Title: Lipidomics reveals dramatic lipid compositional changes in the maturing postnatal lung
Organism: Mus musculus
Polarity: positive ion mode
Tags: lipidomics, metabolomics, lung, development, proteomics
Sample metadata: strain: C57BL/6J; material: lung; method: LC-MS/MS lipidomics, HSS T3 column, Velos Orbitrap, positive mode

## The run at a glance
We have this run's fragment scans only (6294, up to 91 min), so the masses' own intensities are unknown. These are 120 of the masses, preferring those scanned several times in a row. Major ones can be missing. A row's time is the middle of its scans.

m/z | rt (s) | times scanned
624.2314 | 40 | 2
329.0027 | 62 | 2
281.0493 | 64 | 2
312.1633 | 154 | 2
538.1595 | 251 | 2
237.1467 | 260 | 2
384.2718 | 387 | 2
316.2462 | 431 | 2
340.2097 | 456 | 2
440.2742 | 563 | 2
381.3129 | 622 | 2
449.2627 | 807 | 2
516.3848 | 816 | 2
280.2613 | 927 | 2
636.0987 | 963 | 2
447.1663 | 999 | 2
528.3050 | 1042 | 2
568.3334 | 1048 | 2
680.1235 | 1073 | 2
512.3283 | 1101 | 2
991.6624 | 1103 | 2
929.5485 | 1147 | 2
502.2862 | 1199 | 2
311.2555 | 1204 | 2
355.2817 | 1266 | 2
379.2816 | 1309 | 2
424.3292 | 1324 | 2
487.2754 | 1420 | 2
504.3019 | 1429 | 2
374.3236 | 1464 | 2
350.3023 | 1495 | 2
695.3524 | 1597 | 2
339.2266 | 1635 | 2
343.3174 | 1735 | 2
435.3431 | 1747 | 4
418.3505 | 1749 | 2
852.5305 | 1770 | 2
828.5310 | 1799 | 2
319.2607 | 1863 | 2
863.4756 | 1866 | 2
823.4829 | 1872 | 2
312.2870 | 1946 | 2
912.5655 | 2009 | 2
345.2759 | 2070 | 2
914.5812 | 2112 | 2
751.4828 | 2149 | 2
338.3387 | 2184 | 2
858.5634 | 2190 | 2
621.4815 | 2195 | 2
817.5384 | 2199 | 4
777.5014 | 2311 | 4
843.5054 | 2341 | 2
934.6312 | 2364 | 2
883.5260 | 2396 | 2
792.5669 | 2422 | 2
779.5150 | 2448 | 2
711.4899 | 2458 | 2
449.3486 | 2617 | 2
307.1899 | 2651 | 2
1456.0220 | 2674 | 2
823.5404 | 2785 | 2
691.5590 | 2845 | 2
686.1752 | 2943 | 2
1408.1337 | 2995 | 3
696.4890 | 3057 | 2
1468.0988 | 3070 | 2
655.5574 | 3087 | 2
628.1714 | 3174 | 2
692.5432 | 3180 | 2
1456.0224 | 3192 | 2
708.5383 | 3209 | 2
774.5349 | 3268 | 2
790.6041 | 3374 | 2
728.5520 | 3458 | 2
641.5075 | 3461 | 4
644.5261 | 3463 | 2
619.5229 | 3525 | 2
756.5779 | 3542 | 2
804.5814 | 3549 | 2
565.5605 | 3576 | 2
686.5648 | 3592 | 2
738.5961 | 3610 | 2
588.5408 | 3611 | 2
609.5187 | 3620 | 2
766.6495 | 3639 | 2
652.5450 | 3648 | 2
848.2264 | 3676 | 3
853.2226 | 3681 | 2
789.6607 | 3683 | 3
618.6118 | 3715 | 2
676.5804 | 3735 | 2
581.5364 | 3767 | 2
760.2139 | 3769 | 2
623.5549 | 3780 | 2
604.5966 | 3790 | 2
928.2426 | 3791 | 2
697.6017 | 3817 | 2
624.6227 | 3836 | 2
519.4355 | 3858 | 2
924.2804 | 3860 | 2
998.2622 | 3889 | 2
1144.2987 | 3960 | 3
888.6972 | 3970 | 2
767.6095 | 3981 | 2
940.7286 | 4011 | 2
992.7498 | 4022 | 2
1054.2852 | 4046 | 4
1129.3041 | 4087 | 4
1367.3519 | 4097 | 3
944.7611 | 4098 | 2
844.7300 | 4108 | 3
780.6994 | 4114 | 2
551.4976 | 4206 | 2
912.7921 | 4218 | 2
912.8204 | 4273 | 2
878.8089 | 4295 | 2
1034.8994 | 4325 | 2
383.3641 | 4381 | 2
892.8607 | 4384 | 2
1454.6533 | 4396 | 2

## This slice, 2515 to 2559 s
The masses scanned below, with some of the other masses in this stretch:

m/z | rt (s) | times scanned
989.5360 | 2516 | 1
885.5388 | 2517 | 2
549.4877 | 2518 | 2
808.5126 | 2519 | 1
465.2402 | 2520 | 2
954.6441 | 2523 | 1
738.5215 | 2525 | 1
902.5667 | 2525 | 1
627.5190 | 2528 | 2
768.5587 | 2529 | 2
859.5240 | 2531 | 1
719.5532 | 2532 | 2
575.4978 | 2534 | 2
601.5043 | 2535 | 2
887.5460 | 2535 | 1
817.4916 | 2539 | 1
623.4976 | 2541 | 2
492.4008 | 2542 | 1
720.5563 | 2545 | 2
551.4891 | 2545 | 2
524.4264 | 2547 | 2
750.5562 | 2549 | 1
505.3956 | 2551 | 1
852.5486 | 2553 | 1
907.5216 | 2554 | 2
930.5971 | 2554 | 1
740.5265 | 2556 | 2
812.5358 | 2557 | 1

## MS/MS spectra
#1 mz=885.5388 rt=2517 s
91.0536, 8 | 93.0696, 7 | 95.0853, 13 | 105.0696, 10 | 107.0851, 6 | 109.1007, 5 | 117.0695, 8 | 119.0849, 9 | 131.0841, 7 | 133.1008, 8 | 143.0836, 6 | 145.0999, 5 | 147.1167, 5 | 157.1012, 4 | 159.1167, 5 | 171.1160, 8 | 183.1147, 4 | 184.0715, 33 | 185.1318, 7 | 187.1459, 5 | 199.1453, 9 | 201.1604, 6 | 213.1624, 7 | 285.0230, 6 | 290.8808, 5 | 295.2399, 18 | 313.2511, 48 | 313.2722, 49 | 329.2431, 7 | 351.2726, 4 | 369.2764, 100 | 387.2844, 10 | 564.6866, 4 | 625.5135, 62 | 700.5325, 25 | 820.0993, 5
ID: By mass alone: 171.1160 C13H15+, 133.1008 C10H13+, 131.0841 C10H11+, 119.0849 C9H11+, 117.0695 C9H9+, 109.1007 C8H13+, 107.0851 C8H11+, 105.0696 C8H9+, 95.0853 C7H11+, 93.0696 C7H9+, 91.0536 C7H7+.

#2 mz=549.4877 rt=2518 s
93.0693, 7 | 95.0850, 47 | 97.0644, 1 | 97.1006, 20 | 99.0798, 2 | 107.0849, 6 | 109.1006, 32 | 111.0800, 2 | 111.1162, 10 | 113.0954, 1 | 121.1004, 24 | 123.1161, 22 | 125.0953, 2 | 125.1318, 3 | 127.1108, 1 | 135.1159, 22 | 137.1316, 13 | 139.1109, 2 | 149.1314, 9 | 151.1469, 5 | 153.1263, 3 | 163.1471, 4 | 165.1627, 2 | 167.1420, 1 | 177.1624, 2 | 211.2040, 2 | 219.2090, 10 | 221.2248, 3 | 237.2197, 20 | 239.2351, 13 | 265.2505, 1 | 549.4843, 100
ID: By mass alone: 163.1471 C12H19+, 153.1263 C10H17O+, 151.1469 C11H19+, 149.1314 C11H17+, 137.1316 C10H17+, 135.1159 C10H15+, 125.1318 C9H17+, 123.1161 C9H15+, 121.1004 C9H13+, 111.1162 C8H15+, 109.1006 C8H13+, 107.0849 C8H11+, 97.1006 C7H13+, 95.0850 C7H11+, 93.0693 C7H9+.

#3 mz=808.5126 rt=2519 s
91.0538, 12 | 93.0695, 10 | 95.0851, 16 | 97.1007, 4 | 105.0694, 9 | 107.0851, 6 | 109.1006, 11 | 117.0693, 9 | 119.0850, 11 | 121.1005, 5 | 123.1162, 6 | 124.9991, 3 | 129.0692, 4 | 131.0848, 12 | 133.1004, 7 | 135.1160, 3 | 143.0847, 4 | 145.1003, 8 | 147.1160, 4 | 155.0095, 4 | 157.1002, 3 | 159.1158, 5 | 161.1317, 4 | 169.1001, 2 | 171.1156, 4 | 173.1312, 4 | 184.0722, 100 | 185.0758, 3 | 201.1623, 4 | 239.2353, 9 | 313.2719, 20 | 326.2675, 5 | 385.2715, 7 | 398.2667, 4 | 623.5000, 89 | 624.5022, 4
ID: By mass alone: 159.1158 C12H15+, 145.1003 C11H13+, 133.1004 C10H13+, 131.0848 C10H11+, 123.1162 C9H15+, 119.0850 C9H11+, 117.0693 C9H9+, 109.1006 C8H13+, 107.0851 C8H11+, 105.0694 C8H9+, 95.0851 C7H11+, 93.0695 C7H9+, 91.0538 C7H7+.

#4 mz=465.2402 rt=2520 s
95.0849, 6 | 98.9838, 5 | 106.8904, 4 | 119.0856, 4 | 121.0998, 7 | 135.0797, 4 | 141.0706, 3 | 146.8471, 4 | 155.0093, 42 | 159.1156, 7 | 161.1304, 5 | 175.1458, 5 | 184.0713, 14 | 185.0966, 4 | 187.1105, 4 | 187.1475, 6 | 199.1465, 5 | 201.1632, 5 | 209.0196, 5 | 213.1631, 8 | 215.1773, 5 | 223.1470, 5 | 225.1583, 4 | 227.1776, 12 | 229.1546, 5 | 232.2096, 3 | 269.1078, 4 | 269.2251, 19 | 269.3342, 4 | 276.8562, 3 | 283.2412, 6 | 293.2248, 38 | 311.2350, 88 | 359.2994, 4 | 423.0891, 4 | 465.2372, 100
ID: By mass alone: 159.1156 C12H15+, 135.0797 C9H11O+, 121.0998 C9H13+, 95.0849 C7H11+. Candidate ion formulas, none certain: C23H38NaO8+, score 0.09.

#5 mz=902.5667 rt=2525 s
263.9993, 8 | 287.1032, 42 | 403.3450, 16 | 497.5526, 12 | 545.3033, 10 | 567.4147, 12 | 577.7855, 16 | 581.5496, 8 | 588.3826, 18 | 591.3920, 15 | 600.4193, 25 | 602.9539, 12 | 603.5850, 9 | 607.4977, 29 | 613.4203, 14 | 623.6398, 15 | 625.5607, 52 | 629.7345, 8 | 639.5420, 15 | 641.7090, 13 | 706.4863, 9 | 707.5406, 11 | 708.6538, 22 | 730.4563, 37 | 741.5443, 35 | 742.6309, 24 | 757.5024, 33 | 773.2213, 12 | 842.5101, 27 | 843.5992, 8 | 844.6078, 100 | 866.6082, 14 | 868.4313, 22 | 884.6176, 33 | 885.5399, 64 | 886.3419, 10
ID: Ion formula probably C47H85NO13P+. Another ion of the same compound would help confirm this.
Peaks: 287.1032 = C13H20O5P+; 545.3033 = C24H50O11P+; 567.4147 = C33H60O5P+; 588.3826 = C27H59NO10P+; 603.5850 = C44H75+; 613.4203 = C34H62O7P+; 639.5420 = C39H76O4P+; 706.4863 = C40H68NO9+ (C7H17O4P lost); 707.5406 = C42H75O8+ (C5H10NO5P lost); 741.5443 = C42H77O10+ (C5H8NO3P lost); 842.5101 = C44H77NO12P+ (C3H8O lost); 885.5399 = C47H82O13P+ (NH3 lost)

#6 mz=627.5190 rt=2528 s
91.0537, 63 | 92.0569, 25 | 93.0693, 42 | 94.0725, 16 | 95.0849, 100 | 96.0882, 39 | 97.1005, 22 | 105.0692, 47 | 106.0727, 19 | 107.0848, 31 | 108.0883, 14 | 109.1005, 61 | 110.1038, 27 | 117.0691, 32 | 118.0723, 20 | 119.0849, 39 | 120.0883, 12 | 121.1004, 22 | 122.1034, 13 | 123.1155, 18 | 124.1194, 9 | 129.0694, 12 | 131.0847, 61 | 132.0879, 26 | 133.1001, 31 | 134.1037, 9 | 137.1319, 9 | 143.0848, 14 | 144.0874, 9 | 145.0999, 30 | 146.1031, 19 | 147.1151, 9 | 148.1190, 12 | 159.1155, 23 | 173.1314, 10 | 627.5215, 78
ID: By mass alone: 173.1314 C13H17+, 159.1155 C12H15+, 145.0999 C11H13+, 143.0848 C11H11+, 137.1319 C10H17+, 133.1001 C10H13+, 131.0847 C10H11+, 129.0694 C10H9+, 123.1155 C9H15+, 121.1004 C9H13+, 119.0849 C9H11+, 117.0691 C9H9+, 109.1005 C8H13+, 107.0848 C8H11+, 105.0692 C8H9+, 97.1005 C7H13+, 95.0849 C7H11+, 93.0693 C7H9+, 91.0537 C7H7+.

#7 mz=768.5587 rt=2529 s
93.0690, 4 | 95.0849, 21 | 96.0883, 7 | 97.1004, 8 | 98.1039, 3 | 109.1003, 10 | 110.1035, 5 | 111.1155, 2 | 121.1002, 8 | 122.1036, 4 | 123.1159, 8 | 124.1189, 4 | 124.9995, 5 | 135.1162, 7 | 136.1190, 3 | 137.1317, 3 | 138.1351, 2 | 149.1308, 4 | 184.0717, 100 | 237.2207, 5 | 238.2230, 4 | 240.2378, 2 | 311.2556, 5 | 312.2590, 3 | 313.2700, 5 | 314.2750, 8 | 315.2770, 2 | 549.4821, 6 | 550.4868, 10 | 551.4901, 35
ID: By mass alone: 135.1162 C10H15+, 123.1159 C9H15+, 121.1002 C9H13+, 109.1003 C8H13+, 97.1004 C7H13+, 95.0849 C7H11+.

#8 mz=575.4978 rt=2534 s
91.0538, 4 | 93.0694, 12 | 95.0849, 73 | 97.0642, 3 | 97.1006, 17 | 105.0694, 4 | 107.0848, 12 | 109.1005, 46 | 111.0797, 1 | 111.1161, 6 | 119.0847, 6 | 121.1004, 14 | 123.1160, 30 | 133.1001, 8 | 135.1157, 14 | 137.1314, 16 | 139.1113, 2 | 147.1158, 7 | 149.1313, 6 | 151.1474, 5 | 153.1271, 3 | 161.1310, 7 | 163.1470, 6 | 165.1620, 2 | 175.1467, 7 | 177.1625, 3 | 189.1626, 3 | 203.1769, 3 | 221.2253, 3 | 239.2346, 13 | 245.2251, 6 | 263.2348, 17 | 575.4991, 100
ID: Ion formula probably C37H67O4+.
Peaks: 91.0538 = C7H7+; 93.0694 = C7H9+; 95.0849 = C7H11+; 97.1006 = C7H13+; 105.0694 = C8H9+; 107.0848 = C8H11+; 109.1005 = C8H13+; 111.1161 = C8H15+; 119.0847 = C9H11+; 121.1004 = C9H13+; 123.1160 = C9H15+; 133.1001 = C10H13+; 135.1157 = C10H15+; 137.1314 = C10H17+; 147.1158 = C11H15+; 149.1313 = C11H17+; 151.1474 = C11H19+; 153.1271 = C10H17O+; 161.1310 = C12H17+; 163.1470 = C12H19+; 175.1467 = C13H19+; 221.2253 = C16H29+; 239.2346 = C16H31O+; 245.2251 = C18H29+; 263.2348 = C18H31O+; 575.4991 = C37H67O4+ precursor

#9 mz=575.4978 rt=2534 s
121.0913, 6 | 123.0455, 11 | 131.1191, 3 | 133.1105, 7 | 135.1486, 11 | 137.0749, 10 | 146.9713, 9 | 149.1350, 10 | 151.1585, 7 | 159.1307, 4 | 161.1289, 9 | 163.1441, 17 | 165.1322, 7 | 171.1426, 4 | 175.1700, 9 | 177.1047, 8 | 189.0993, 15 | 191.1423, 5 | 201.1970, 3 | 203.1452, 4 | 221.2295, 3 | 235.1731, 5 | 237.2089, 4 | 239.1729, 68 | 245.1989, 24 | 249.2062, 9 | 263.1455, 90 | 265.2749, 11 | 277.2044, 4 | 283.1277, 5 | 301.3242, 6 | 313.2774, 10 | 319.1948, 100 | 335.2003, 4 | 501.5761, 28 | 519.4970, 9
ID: Ion formula C37H67O4+; adduct and structure open. This scan alone may not settle the call.

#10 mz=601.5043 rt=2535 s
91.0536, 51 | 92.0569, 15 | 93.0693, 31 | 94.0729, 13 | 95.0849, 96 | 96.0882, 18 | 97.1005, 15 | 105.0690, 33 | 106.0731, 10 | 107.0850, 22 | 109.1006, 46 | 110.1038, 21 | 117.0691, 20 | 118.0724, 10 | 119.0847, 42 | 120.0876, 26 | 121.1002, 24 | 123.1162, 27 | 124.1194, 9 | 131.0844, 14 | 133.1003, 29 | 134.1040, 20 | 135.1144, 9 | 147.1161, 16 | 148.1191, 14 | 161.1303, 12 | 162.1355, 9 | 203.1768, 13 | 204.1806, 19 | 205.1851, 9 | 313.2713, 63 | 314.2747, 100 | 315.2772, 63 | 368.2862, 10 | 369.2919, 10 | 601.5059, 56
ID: By mass alone: 147.1161 C11H15+, 133.1003 C10H13+, 131.0844 C10H11+, 123.1162 C9H15+, 121.1002 C9H13+, 119.0847 C9H11+, 117.0691 C9H9+, 109.1006 C8H13+, 107.0850 C8H11+, 105.0690 C8H9+, 97.1005 C7H13+, 95.0849 C7H11+, 93.0693 C7H9+, 91.0536 C7H7+.

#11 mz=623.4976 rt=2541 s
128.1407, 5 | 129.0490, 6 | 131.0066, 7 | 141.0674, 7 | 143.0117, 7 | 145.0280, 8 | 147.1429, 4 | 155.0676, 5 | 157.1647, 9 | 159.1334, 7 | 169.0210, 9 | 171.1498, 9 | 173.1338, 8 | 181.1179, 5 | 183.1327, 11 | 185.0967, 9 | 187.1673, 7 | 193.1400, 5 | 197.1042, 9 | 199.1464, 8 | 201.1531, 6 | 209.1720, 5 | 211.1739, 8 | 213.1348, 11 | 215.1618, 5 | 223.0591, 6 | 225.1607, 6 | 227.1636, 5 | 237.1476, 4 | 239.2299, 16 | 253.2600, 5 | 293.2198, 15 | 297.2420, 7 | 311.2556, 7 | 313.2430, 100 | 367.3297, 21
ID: Ion formula C41H67O4+; adduct and structure open. This scan alone may not settle the call. Some main peaks are unassigned, so the spectrum may be mixed.

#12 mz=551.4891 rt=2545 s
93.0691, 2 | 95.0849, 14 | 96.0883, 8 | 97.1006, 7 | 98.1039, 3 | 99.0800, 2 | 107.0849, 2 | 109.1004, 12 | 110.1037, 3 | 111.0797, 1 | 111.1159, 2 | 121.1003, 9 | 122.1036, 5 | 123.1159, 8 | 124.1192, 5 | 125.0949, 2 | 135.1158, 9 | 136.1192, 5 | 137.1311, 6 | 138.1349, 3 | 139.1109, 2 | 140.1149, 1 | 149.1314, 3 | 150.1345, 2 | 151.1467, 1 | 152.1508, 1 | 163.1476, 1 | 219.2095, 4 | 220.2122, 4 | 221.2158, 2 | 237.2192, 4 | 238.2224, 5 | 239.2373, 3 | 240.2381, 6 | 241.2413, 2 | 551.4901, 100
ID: By mass alone: 163.1476 C12H19+, 151.1467 C11H19+, 149.1314 C11H17+, 139.1109 C9H15O+, 137.1311 C10H17+, 135.1158 C10H15+, 123.1159 C9H15+, 121.1003 C9H13+, 111.1159 C8H15+, 111.0797 C7H11O+, 109.1004 C8H13+, 107.0849 C8H11+, 99.0800 C6H11O+, 97.1006 C7H13+, 95.0849 C7H11+, 93.0691 C7H9+. Candidate ion formulas, none certain: C37H63N2O+, score 0.13.

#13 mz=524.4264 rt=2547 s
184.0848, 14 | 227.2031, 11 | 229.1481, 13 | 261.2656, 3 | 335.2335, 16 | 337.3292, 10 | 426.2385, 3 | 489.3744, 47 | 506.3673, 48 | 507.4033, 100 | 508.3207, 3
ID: Ion formula probably C31H58NO5+. Some main peaks are unassigned, so the spectrum may be mixed.

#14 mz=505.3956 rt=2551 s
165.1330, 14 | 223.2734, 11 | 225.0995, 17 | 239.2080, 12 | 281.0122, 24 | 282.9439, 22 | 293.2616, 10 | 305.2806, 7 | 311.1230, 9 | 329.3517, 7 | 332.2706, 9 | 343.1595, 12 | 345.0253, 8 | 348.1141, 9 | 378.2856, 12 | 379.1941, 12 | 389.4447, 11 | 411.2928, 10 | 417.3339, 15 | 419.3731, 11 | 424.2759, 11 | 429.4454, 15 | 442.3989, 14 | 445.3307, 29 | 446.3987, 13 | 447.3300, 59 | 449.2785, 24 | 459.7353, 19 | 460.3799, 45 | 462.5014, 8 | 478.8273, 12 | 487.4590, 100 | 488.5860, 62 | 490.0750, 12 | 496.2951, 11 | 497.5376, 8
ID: Ion formula probably C30H53N2O4+. This scan alone may not settle the call. Some main peaks are unassigned, so the spectrum may be mixed.

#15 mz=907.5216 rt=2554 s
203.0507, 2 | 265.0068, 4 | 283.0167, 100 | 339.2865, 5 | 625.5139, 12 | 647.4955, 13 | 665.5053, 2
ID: C47H81NaO13P+; most likely C47H81O13P as [M+Na]+. No structure assigned. Likely class: Glycerophospholipids.
Peaks: 283.0167 = C6H13NaO9P+; 339.2865 = C21H39O3+

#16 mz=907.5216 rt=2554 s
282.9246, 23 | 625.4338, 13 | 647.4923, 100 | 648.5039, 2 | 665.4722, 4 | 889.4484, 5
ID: C47H81NaO13P+; most likely C47H81O13P as [M+Na]+. No structure assigned. Likely class: Glycerophospholipids. This scan alone may not settle the call.
Peaks: 647.4923 = C34H73NaO7P+

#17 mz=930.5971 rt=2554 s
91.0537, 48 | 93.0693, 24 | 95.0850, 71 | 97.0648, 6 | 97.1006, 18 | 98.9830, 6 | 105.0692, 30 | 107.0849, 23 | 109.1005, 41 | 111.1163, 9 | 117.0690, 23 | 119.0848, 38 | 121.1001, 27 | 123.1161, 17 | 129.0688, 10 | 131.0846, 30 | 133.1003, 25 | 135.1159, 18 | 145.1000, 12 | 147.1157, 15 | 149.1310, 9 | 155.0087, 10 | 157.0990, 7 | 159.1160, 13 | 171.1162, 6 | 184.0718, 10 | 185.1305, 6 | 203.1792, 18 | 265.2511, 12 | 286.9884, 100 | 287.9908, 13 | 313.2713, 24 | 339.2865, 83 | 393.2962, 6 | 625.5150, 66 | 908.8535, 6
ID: A weak lead: PI 40:5, C49H85O13P, [M+NH4]+.
Peaks: 91.0537 = C7H7+; 93.0693 = C7H9+; 95.0850 = C7H11+; 97.0648 = C6H9O+; 97.1006 = C7H13+; 98.9830 = H4O4P+; 105.0692 = C8H9+; 107.0849 = C8H11+; 109.1005 = C8H13+; 111.1163 = C8H15+; 117.0690 = C9H9+; 119.0848 = C9H11+; 121.1001 = C9H13+; 123.1161 = C9H15+; 129.0688 = C10H9+; 131.0846 = C10H11+; 133.1003 = C10H13+; 135.1159 = C10H15+; 145.1000 = C11H13+; 147.1157 = C11H15+; 149.1310 = C11H17+; 155.0087 = C3H8O5P+; 159.1160 = C12H15+; 171.1162 = C13H15+; 184.0718 = C5H15NO4P+; 185.1305 = C14H17+; 265.2511 = C18H33O+; 313.2713 = C19H37O3+; 339.2865 = C21H39O3+; 393.2962 = C24H41O4+

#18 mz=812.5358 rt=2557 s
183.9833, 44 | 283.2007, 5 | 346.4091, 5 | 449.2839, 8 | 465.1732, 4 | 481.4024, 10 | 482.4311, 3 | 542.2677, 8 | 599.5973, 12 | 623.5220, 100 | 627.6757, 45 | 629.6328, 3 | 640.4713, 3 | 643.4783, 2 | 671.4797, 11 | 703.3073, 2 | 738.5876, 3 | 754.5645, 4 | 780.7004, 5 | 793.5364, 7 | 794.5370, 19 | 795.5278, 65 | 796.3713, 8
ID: Ion formula probably C44H79NO10P+. This scan alone may not settle the call.

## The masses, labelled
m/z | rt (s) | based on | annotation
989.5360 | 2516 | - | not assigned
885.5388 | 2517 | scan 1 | not assigned
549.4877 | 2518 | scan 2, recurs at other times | not assigned (perhaps background, or a peak's tail)
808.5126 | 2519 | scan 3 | not assigned
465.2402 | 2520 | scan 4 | not assigned
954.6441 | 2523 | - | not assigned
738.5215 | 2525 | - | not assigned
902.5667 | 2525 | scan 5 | tentatively C47H85NO13P+
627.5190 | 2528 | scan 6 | not assigned
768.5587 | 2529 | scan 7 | not assigned
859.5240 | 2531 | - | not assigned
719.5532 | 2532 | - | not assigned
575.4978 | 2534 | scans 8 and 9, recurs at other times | tentatively C37H67O4+ (perhaps background, or a peak's tail)
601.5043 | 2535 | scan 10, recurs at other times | not assigned (perhaps background, or a peak's tail)
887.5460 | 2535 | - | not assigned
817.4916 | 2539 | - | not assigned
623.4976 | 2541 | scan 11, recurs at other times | probably C41H67O4+ (the spectrum may be mixed) (perhaps background, or a peak's tail)
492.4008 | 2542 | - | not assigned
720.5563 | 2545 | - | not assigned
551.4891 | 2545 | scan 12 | not assigned
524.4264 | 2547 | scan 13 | tentatively C31H58NO5+ (the spectrum may be mixed)
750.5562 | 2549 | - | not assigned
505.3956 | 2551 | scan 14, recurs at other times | tentatively C30H53N2O4+ (the spectrum may be mixed) (perhaps background, or a peak's tail)
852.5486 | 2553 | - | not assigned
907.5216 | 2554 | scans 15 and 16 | probably C47H81O13P [M+Na]+
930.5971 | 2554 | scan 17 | tentatively PI 40:5, C49H85O13P [M+NH4]+
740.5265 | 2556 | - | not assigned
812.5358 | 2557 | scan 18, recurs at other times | tentatively C44H79NO10P+ (perhaps background, or a peak's tail)